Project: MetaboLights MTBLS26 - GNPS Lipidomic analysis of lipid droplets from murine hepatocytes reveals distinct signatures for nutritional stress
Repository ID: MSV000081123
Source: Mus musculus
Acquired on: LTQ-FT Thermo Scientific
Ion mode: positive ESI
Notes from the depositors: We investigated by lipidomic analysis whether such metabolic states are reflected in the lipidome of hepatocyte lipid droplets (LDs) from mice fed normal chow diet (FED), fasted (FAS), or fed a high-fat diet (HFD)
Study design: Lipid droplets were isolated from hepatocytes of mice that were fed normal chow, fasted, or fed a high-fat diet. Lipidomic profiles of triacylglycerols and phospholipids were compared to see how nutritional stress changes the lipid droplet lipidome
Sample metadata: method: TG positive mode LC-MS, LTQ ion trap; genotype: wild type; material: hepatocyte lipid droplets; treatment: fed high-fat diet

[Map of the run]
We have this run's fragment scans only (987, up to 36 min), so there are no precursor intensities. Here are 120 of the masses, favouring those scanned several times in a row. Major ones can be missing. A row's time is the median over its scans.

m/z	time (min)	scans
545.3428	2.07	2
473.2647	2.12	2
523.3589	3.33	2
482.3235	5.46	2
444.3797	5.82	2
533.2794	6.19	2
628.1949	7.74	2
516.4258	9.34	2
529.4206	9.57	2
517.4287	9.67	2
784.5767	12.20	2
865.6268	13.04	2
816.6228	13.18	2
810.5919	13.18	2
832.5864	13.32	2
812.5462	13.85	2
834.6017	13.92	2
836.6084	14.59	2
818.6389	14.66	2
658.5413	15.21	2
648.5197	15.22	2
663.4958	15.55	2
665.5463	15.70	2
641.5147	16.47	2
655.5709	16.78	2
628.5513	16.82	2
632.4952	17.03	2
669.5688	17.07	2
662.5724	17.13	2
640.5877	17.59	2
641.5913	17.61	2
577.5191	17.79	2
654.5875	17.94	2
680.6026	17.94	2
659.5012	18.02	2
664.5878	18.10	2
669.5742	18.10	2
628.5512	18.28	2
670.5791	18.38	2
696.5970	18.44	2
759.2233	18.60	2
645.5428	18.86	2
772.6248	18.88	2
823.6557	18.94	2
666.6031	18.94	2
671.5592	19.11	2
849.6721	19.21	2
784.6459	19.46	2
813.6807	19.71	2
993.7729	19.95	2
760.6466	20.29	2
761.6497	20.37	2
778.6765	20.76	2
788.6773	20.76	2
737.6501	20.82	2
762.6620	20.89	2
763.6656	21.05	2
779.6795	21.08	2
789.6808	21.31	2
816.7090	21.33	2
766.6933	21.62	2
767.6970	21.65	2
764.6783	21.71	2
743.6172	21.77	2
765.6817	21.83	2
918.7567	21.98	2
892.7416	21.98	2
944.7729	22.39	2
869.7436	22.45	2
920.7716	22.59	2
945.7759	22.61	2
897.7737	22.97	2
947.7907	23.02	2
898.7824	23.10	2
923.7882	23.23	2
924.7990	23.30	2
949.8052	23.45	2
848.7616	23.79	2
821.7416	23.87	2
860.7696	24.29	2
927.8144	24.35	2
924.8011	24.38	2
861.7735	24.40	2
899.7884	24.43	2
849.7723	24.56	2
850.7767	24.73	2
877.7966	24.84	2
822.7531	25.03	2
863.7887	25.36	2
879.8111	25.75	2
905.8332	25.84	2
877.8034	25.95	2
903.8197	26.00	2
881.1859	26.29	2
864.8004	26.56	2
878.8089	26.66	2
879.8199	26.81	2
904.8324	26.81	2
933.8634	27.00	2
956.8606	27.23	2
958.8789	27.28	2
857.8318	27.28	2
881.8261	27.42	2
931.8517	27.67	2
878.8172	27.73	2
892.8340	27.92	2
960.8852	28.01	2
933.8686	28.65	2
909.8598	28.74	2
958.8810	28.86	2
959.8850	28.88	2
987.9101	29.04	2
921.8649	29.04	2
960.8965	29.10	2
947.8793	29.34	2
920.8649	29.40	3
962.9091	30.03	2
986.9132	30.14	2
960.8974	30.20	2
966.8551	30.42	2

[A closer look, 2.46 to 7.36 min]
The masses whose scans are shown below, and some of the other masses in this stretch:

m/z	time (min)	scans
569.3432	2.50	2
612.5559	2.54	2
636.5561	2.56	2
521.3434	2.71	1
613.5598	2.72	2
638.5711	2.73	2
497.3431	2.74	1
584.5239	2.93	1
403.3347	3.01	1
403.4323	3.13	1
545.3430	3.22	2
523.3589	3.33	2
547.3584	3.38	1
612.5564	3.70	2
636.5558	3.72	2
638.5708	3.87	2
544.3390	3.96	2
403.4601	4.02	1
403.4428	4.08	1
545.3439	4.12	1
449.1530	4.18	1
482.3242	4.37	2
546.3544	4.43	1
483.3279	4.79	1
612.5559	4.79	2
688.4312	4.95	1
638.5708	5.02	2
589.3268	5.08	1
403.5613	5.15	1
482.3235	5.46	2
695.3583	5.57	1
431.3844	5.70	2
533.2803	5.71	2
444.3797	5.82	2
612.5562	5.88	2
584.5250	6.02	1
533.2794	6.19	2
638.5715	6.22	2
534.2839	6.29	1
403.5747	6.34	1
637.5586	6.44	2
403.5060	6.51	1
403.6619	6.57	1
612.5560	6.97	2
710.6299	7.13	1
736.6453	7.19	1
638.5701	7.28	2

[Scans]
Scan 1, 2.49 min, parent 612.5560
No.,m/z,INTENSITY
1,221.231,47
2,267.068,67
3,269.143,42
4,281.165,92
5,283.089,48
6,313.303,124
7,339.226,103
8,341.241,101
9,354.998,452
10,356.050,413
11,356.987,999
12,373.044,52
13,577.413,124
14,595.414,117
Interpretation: Tentative composition C37H74NO5+. This scan alone may not settle the call. Some main peaks are unassigned, so the spectrum may be mixed.

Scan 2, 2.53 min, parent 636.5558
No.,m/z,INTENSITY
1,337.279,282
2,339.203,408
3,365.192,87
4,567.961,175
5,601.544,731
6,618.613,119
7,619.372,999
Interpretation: Tentative composition C39H74NO5+.

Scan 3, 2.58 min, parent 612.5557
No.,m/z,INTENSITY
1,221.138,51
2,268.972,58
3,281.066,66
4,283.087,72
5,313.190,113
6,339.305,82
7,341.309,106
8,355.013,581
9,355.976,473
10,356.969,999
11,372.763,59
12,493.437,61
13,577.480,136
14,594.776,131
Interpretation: Tentative composition C37H74NO5+. Some main peaks are unassigned, so the spectrum may be mixed.

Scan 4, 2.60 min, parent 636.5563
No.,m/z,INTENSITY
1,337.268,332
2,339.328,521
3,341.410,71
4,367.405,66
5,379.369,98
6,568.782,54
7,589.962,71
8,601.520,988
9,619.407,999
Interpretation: Tentative composition C39H74NO5+.
Peak assignments:
  339.328 C22H43O2+
  601.520 C39H69O4+

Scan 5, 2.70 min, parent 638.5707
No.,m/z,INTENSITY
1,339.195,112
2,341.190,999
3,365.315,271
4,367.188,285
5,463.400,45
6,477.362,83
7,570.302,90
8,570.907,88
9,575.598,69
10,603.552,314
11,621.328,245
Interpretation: Tentative composition C39H76NO5+. This scan alone may not settle the call.

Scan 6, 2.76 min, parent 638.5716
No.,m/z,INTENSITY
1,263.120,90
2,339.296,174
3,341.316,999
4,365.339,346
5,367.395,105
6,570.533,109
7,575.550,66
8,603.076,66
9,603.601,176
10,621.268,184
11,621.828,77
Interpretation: Tentative composition C39H76NO5+. Some main peaks are unassigned, so the spectrum may be mixed.

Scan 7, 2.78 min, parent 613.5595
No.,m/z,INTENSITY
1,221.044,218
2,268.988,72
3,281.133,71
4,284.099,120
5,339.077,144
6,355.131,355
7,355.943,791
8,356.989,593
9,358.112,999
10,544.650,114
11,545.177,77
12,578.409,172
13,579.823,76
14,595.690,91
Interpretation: Tentative composition C37H74NO5+. What was isolated is the M+1 isotope of that ion.

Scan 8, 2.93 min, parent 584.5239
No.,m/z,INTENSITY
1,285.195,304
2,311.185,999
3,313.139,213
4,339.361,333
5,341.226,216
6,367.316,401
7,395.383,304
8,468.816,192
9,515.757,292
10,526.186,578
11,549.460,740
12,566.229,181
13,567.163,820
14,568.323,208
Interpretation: Tentative composition C35H70NO5+. Some main peaks are unassigned, so the spectrum may be mixed.

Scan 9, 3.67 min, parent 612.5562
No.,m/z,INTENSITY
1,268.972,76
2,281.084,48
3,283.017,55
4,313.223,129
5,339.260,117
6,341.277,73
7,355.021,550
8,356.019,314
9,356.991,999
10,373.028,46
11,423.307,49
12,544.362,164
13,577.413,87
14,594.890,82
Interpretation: Tentative composition C37H74NO5+. This scan alone may not settle the call. Some main peaks are unassigned, so the spectrum may be mixed.

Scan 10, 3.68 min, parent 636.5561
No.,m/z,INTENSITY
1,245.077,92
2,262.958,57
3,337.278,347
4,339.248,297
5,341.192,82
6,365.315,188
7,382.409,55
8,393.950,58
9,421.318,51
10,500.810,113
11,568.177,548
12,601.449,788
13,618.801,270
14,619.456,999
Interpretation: Tentative composition C39H74NO5+. This scan alone may not settle the call. Some main peaks are unassigned, so the spectrum may be mixed.

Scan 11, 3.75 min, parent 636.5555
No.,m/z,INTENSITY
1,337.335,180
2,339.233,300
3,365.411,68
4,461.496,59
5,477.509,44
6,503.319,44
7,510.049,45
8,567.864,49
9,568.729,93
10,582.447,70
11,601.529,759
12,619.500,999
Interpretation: Tentative composition C39H74NO5+. This scan alone may not settle the call. Some main peaks are unassigned, so the spectrum may be mixed.

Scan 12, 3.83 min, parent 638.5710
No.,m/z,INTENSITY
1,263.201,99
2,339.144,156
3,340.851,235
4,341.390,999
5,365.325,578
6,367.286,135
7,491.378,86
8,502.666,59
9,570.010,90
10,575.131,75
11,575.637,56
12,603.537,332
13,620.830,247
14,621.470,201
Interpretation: Tentative composition C39H76NO5+. Some main peaks are unassigned, so the spectrum may be mixed.

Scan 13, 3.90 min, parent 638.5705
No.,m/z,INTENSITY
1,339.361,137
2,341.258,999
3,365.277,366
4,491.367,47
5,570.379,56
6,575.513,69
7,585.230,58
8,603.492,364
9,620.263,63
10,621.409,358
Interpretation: Tentative composition C39H76NO5+. This scan alone may not settle the call.
Peak assignments:
  339.361 C23H47O+

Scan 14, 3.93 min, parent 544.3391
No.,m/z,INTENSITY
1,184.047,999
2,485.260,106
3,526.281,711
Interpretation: Tentative composition C28H51NO7P+. This scan alone may not settle the call. Some main peaks are unassigned, so the spectrum may be mixed.

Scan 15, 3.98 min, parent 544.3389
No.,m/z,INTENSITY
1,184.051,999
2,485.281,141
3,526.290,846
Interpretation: Tentative composition C28H51NO7P+.

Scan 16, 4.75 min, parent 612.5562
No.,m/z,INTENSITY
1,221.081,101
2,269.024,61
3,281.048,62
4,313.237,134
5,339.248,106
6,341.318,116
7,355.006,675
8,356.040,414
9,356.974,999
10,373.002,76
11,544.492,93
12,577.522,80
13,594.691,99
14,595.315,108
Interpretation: Tentative composition C37H74NO5+. Some main peaks are unassigned, so the spectrum may be mixed.

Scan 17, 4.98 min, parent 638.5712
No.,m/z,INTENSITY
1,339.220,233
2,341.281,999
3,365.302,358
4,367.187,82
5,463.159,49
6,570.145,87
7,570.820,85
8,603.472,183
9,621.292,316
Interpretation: Tentative composition C39H76NO5+.
Peak assignments:
  341.281 C24H37O+
  365.302 C23H41O3+

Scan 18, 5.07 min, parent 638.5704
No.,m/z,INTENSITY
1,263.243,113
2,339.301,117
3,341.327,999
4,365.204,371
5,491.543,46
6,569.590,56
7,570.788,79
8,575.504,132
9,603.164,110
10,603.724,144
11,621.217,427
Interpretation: Tentative composition C39H76NO5+. This scan alone may not settle the call. Some main peaks are unassigned, so the spectrum may be mixed.

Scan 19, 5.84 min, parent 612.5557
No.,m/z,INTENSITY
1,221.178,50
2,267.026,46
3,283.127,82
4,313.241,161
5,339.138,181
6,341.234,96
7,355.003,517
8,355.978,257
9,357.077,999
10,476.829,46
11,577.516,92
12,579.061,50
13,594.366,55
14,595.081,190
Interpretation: Tentative composition C37H74NO5+. Some main peaks are unassigned, so the spectrum may be mixed.

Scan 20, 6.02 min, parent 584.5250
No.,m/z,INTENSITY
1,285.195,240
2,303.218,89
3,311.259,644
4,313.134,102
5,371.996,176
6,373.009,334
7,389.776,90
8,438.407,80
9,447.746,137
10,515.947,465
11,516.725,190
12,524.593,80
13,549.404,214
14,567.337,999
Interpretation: Tentative composition C35H70NO5+. Some main peaks are unassigned, so the spectrum may be mixed.

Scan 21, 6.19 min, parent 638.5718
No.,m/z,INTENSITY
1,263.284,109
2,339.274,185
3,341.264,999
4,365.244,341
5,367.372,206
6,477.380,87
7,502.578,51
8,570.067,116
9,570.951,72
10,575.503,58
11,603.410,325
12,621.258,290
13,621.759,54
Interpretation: Tentative composition C39H76NO5+. This scan alone may not settle the call. Some main peaks are unassigned, so the spectrum may be mixed.

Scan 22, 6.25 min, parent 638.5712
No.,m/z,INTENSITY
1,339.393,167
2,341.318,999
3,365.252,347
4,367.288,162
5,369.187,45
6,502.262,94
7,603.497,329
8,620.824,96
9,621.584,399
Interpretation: Tentative composition C39H76NO5+.

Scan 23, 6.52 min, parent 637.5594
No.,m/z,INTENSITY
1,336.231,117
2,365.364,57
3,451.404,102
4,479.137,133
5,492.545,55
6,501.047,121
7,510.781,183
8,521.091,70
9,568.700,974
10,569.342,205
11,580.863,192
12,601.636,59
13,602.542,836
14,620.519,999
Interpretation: Likely inorganic or metal-containing ion.

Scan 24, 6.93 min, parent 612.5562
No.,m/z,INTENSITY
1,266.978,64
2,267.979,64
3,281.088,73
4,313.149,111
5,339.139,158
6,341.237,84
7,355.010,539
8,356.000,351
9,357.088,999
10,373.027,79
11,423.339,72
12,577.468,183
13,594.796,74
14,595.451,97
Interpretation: Tentative composition C37H74NO5+. Some main peaks are unassigned, so the spectrum may be mixed.

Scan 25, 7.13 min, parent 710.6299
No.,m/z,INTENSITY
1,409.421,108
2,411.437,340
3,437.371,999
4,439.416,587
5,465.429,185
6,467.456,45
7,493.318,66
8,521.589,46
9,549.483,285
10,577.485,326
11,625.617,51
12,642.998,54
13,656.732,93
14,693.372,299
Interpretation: Tentative composition C43H84NO6+.

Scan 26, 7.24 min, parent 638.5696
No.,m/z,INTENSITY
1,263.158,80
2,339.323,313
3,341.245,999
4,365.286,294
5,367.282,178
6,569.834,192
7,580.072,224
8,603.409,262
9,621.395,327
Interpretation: Tentative composition C39H76NO5+.
Peak assignments:
  339.323 C22H43O2+
  341.245 C23H33O2+
  367.282 C22H39O4+

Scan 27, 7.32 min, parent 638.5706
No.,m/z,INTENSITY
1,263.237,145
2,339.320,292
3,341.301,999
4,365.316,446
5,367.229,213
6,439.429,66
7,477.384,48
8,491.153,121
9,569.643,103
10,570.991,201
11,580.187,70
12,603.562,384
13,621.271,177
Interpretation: Tentative composition C39H76NO5+. Some main peaks are unassigned, so the spectrum may be mixed.

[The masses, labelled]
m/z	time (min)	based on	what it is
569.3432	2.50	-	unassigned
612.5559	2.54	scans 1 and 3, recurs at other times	tentatively C37H74NO5+ (the spectrum may be mixed) (perhaps background, or a peak's tail)
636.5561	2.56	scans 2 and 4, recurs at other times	tentatively C39H74NO5+ (perhaps background, or a peak's tail)
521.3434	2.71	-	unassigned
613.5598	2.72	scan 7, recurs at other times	perhaps an isotope peak of C37H74NO5+ (perhaps background, or a peak's tail)
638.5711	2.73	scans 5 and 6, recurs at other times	tentatively C39H76NO5+ (perhaps background, or a peak's tail)
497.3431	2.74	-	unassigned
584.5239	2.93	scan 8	tentatively C35H70NO5+ (the spectrum may be mixed)
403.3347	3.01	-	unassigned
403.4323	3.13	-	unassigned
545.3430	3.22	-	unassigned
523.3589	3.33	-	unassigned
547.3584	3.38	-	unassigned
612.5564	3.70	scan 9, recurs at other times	tentatively C37H74NO5+ (the spectrum may be mixed) (perhaps background, or a peak's tail)
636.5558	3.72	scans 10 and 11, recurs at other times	tentatively C39H74NO5+ (the spectrum may be mixed) (perhaps background, or a peak's tail)
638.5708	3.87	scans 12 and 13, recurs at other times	tentatively C39H76NO5+ (the spectrum may be mixed) (perhaps background, or a peak's tail)
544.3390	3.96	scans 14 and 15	tentatively C28H51NO7P+ (the spectrum may be mixed)
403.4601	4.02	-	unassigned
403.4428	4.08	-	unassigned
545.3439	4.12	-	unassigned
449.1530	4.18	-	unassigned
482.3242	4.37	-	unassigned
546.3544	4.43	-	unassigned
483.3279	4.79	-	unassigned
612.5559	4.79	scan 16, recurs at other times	tentatively C37H74NO5+ (the spectrum may be mixed) (perhaps background, or a peak's tail)
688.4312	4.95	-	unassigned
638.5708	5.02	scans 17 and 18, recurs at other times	tentatively C39H76NO5+ (perhaps background, or a peak's tail)
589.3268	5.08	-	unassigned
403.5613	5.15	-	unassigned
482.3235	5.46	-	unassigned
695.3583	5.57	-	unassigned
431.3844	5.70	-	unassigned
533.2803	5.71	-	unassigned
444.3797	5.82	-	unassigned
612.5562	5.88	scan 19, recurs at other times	tentatively C37H74NO5+ (the spectrum may be mixed) (perhaps background, or a peak's tail)
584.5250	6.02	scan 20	tentatively C35H70NO5+ (the spectrum may be mixed)
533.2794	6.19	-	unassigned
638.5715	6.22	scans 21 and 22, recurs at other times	tentatively C39H76NO5+ (the spectrum may be mixed) (perhaps background, or a peak's tail)
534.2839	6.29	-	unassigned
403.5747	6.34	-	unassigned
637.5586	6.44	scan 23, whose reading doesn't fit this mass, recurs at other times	unassigned (perhaps background, or a peak's tail)
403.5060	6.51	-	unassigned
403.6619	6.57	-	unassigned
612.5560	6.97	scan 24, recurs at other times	tentatively C37H74NO5+ (the spectrum may be mixed) (perhaps background, or a peak's tail)
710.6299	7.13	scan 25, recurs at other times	tentatively C43H84NO6+ (perhaps background, or a peak's tail)
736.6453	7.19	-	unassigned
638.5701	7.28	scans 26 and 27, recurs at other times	tentatively C39H76NO5+ (perhaps background, or a peak's tail)